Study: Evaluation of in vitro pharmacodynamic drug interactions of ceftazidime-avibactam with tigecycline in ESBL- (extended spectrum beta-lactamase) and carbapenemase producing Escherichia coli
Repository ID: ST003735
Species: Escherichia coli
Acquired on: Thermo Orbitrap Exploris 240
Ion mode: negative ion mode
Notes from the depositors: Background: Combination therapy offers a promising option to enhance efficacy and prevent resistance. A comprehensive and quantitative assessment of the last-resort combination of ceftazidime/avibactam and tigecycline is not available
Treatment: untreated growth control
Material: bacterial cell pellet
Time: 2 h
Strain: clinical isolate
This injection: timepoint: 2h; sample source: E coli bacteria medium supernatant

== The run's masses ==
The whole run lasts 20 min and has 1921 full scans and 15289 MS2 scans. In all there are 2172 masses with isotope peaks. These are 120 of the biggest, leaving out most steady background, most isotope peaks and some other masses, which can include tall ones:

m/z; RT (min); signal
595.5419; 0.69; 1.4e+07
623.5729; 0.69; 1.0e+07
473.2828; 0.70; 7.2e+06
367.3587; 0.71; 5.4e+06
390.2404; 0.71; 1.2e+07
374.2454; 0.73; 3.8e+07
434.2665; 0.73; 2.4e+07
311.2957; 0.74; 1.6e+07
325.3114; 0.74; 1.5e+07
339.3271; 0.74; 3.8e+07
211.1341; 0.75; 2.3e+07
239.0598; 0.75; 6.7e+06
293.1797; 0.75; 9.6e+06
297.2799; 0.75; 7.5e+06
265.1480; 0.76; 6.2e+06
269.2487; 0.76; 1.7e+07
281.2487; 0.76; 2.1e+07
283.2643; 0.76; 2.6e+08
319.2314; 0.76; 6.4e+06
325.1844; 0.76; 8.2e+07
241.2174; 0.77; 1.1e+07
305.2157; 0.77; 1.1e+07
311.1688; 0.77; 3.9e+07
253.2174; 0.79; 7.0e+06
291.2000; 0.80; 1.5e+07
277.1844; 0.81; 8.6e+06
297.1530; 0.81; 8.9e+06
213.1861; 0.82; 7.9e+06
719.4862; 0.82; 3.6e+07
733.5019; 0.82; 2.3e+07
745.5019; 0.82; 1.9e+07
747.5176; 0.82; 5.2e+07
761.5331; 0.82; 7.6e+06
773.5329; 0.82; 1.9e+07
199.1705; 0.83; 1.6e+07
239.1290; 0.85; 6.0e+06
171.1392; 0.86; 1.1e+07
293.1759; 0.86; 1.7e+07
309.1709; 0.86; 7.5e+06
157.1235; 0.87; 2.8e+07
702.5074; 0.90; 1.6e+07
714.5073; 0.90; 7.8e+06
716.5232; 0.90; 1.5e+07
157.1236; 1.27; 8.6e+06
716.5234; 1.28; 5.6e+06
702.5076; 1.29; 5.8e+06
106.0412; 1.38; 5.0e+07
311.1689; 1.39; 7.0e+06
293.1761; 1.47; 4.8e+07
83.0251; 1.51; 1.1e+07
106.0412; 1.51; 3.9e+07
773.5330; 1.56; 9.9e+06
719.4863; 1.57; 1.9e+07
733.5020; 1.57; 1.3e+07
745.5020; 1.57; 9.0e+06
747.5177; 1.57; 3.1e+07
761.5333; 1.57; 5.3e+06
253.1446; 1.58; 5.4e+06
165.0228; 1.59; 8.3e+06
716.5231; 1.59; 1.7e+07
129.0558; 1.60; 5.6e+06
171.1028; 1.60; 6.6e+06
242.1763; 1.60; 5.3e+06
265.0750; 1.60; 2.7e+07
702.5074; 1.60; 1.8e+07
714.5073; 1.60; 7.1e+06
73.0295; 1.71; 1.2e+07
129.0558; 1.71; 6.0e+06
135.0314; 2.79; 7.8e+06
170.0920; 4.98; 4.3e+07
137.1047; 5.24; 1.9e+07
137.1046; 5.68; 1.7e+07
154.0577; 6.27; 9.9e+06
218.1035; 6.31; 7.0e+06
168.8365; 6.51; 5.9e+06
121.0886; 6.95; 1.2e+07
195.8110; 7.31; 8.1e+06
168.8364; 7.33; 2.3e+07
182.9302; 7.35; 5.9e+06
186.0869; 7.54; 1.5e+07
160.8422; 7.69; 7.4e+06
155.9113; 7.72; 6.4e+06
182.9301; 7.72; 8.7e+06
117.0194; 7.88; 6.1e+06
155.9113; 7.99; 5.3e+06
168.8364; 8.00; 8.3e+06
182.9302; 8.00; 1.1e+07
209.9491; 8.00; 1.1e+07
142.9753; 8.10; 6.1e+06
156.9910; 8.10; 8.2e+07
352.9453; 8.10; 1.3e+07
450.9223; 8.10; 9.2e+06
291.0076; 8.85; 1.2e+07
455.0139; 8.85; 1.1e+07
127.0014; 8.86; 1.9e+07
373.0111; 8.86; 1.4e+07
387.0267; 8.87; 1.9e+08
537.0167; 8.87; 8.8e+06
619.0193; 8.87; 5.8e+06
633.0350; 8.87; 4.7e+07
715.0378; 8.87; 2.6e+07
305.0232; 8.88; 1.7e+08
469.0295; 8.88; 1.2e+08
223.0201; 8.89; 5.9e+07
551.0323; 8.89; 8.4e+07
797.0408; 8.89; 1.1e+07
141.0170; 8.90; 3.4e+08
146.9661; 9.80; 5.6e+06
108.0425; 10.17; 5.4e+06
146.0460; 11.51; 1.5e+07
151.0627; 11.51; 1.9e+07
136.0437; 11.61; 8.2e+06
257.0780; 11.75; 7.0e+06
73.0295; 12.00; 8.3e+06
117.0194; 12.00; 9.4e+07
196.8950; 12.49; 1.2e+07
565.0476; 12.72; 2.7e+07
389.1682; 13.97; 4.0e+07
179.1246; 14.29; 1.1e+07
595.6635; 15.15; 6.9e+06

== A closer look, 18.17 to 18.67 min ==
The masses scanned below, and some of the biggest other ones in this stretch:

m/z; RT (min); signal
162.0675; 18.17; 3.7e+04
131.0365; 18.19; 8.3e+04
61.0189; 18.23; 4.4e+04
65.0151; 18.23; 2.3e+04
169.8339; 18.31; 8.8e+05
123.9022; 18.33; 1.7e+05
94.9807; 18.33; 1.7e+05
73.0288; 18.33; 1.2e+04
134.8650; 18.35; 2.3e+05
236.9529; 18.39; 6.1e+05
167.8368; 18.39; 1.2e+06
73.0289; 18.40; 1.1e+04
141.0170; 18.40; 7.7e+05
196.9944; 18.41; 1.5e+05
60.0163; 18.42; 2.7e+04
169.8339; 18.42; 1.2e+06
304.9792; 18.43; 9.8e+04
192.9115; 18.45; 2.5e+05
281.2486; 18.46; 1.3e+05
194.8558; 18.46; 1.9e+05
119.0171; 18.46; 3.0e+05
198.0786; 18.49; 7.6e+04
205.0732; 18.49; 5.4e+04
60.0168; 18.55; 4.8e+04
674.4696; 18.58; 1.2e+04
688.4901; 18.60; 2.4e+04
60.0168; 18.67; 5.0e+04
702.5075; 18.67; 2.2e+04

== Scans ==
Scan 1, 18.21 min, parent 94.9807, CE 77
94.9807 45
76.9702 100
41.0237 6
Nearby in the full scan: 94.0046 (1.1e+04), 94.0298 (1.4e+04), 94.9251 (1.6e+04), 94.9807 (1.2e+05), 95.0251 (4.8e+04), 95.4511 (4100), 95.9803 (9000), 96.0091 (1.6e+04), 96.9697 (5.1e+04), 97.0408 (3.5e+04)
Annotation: Tentative composition CH3O3S-. Estimated probability 0.65.
Annotated peaks: 94.9807 CH3O3S- (precursor); 76.9702 CHO2S- (loss of H2O)
Ranked candidates for CH4O3S [M-H]-: hydroxymethanesulfinic acid, O=S(O)CO 0.29; C=S(=O)(O)O 0.16; none of these 0.55

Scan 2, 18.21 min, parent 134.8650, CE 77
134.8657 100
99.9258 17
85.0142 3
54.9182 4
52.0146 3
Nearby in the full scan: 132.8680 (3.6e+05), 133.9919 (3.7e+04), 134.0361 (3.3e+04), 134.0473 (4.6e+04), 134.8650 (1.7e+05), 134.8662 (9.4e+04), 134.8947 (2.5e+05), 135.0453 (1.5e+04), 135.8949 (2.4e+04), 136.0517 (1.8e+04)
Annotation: Reads as inorganic or metal-containing ion. Estimated probability 0.65. The spectrum may be mixed.

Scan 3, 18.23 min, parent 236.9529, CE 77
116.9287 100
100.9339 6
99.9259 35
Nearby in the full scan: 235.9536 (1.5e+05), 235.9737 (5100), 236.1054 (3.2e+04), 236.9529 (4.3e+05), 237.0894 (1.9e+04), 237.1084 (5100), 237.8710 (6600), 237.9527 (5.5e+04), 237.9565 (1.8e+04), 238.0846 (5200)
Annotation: Reads as inorganic or metal-containing ion. A better scan would help confirm this. Estimated probability 0.78.

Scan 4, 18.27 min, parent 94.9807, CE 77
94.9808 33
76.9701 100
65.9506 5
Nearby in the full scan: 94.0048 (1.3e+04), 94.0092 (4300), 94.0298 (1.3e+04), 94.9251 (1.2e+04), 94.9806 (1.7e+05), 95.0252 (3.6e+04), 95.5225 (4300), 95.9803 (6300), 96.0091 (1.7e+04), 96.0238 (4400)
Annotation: Ion formula CH3O3S-; adduct and structure open. A better scan would help confirm this. Estimated probability 0.98.
Annotated peaks: 94.9808 CH3O3S- (precursor); 76.9701 CHO2S- (loss of H2O)
Ranked candidates for CH4O3S [M-H]-: Methanesulfonic acid, CS(=O)(=O)O 0.22; C=S(=O)(O)O 0.06; hydroxymethanesulfinic acid, O=S(O)CO 0.03; none of these 0.69

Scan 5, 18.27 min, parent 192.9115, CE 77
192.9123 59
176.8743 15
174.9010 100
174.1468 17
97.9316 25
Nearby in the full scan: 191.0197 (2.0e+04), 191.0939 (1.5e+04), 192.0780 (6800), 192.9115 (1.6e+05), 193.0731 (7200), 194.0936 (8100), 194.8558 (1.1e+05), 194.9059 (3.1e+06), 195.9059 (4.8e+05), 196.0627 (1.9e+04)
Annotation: Reads as inorganic or metal-containing ion. Estimated probability 0.65.

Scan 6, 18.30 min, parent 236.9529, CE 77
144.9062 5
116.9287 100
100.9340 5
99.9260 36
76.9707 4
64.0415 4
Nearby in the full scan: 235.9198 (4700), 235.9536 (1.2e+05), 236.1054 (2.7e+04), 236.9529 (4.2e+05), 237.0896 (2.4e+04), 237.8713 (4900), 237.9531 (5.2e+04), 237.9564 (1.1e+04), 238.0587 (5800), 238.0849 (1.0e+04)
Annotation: Reads as inorganic or metal-containing ion. A better scan would help confirm this. Estimated probability 0.78.

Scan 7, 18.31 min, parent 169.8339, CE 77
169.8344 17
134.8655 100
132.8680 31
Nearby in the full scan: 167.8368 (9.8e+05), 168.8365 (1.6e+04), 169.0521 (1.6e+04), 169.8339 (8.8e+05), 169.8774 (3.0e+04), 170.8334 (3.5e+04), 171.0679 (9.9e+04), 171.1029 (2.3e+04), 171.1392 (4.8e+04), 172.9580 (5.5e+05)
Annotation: Reads as inorganic or metal-containing ion. Estimated probability 0.65.

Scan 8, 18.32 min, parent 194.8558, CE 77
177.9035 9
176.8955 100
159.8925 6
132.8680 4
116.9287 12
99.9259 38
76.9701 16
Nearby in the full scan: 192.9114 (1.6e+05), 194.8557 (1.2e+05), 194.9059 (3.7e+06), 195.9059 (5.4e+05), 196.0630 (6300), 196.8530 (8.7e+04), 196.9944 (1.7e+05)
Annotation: Reads as inorganic or metal-containing ion. Estimated probability 0.80. The spectrum may be mixed.

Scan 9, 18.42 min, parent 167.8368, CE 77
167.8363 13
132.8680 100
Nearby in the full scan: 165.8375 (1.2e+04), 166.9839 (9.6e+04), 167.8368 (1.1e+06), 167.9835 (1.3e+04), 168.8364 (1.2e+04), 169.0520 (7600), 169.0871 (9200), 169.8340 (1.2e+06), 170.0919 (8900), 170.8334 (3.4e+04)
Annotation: Reads as inorganic or metal-containing ion. A better scan would help confirm this. Estimated probability 0.78.

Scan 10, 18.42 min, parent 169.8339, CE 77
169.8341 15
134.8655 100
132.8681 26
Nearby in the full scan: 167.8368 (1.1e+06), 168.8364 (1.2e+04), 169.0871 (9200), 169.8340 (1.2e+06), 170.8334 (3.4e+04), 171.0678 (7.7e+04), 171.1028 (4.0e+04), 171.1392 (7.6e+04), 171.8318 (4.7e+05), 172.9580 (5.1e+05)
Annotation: Reads as inorganic or metal-containing ion. A better scan would help confirm this. Estimated probability 0.78.

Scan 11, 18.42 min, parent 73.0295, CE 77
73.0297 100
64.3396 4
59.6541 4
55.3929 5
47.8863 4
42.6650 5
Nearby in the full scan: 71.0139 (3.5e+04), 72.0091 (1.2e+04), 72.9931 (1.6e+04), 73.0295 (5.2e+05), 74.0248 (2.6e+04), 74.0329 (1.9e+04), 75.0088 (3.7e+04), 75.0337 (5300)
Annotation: Tentative composition C3H5O2-. A better scan would help confirm this.

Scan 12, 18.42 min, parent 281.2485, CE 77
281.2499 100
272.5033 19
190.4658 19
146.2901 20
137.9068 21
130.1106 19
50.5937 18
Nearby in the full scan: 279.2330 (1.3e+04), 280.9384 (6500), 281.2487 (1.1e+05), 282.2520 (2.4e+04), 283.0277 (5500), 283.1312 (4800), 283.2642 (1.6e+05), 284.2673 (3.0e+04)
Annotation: Ion formula C18H33O2-; adduct and structure open. A better scan would help confirm this. Much of the strong signal is not assigned to this ion.

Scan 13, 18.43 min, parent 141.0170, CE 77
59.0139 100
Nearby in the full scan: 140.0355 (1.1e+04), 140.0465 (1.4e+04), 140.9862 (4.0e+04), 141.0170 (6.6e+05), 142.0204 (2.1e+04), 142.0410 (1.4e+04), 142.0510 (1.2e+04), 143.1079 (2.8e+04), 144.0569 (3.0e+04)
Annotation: Tentative composition C4H6NaO4-. Another ion of the same compound would help confirm this. Estimated probability 0.87.
Annotated peaks: 59.0139 C2H3O2- (loss of C2H3NaO2)

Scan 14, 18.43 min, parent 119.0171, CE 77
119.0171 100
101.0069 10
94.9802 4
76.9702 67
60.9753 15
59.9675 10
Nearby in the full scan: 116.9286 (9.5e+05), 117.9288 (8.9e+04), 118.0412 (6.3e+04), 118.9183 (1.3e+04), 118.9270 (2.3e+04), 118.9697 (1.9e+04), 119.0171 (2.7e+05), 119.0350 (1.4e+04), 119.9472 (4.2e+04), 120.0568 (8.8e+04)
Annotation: Tentative composition C4H7O2S-. Estimated probability 0.51. Class: Sulfonyls.
Annotated peaks: 119.0171 C4H7O2S- (precursor); 101.0069 C4H5OS- (loss of H2O); 76.9702 CHO2S- (loss of C3H6); 60.9753 CHOS- (loss of C3H6O)

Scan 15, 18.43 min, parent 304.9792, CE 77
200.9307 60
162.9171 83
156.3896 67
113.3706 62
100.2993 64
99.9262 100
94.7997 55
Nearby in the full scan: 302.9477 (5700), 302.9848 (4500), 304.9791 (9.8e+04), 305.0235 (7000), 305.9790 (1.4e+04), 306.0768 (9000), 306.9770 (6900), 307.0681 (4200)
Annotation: Reads as inorganic or metal-containing ion. Estimated probability 0.80.

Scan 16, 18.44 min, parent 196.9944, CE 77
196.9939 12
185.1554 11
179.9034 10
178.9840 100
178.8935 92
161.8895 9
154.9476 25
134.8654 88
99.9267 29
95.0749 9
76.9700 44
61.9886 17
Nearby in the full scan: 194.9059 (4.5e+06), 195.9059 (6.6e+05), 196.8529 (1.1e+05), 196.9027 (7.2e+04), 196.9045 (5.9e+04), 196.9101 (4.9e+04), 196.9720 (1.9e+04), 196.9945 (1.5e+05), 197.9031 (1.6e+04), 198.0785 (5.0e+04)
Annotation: Reads as inorganic or metal-containing ion. Estimated probability 0.80. The spectrum may be mixed.

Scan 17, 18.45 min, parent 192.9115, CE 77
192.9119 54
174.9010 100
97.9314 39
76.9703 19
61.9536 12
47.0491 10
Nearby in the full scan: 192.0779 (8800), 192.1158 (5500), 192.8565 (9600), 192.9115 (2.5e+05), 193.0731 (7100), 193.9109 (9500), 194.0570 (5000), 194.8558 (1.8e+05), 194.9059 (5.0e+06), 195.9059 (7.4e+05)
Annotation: Reads as inorganic or metal-containing ion. A better scan would help confirm this. Estimated probability 0.78.

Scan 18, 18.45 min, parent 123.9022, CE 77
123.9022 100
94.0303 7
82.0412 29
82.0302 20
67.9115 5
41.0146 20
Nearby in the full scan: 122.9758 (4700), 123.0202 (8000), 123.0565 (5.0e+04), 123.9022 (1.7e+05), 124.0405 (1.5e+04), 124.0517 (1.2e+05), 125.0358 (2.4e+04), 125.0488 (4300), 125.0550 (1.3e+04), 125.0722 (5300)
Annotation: No annotation.

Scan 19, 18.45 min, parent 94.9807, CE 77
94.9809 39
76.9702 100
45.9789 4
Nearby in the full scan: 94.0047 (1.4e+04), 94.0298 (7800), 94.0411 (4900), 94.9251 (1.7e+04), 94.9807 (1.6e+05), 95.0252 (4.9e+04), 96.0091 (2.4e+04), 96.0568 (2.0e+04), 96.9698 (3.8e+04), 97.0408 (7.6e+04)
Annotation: Ion formula CH3O3S-; adduct and structure open. A better scan would help confirm this. Estimated probability 0.94.
Annotated peaks: 94.9809 CH3O3S- (precursor); 76.9702 CHO2S- (loss of H2O)
Ranked candidates for CH4O3S [M-H]-: Methanesulfonic acid, CS(=O)(=O)O 0.23; C=S(=O)(O)O 0.04; none of these 0.73

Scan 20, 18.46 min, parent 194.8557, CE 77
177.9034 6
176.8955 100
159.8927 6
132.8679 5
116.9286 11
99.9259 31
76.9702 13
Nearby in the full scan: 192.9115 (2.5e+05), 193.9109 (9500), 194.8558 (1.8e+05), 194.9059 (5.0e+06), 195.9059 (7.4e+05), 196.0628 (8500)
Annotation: Reads as inorganic or metal-containing ion. Estimated probability 0.80. The spectrum may be mixed.

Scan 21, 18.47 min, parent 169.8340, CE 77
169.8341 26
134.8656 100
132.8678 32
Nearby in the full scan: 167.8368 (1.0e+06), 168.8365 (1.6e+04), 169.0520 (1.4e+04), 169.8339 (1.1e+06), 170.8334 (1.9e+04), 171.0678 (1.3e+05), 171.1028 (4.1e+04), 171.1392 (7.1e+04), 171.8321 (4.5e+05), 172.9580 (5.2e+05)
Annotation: Reads as inorganic or metal-containing ion. Estimated probability 0.65.

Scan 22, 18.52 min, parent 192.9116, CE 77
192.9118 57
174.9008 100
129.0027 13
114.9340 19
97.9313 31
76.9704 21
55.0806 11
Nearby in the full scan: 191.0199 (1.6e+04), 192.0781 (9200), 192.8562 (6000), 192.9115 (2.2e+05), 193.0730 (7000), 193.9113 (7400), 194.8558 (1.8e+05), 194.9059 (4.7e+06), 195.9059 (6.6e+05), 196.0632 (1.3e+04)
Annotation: Reads as inorganic or metal-containing ion. A better scan would help confirm this. Estimated probability 0.78.

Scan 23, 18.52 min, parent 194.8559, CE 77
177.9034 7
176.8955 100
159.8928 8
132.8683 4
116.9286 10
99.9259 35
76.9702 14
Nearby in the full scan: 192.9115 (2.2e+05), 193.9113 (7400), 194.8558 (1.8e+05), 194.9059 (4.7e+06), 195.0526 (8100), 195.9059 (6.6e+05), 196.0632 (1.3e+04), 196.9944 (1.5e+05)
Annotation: Reads as inorganic or metal-containing ion. Estimated probability 0.80. The spectrum may be mixed.

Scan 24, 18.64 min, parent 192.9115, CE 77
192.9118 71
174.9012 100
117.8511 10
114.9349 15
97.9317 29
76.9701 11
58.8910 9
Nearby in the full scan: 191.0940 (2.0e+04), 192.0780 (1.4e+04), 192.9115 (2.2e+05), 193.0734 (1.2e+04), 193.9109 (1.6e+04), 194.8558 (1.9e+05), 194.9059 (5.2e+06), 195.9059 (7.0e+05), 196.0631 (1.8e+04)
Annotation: Reads as inorganic or metal-containing ion. A better scan would help confirm this. Estimated probability 0.78.

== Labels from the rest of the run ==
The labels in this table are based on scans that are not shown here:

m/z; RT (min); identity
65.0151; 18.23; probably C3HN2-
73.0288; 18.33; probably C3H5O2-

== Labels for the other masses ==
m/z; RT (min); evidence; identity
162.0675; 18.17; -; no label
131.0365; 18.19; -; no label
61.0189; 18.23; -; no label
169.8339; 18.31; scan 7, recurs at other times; probably an inorganic or metal-containing ion (perhaps background, or a peak's tail)
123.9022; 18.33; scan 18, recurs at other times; no label (perhaps background, or a peak's tail)
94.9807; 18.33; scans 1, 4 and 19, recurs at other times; tentatively CH3O3S- (perhaps background, or a peak's tail)
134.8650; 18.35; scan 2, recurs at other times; probably an inorganic or metal-containing ion (perhaps background, or a peak's tail)
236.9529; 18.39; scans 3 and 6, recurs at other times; probably an inorganic or metal-containing ion (perhaps background, or a peak's tail)
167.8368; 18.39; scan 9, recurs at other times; probably an inorganic or metal-containing ion (perhaps background, or a peak's tail)
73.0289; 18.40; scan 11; tentatively C3H5O2-
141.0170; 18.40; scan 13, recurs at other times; tentatively C4H6NaO4- (perhaps background, or a peak's tail)
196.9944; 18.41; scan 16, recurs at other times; probably an inorganic or metal-containing ion (perhaps background, or a peak's tail)
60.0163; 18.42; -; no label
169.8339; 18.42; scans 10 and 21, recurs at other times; probably an inorganic or metal-containing ion (perhaps background, or a peak's tail)
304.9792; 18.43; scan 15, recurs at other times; probably an inorganic or metal-containing ion (perhaps background, or a peak's tail)
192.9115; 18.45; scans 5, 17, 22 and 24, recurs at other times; probably an inorganic or metal-containing ion (perhaps background, or a peak's tail)
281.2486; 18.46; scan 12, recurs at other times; probably C18H33O2- (the spectrum may be mixed) (perhaps background, or a peak's tail)
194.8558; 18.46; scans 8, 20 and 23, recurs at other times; probably an inorganic or metal-containing ion (perhaps background, or a peak's tail)
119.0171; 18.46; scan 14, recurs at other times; tentatively C4H7O2S- (perhaps background, or a peak's tail)
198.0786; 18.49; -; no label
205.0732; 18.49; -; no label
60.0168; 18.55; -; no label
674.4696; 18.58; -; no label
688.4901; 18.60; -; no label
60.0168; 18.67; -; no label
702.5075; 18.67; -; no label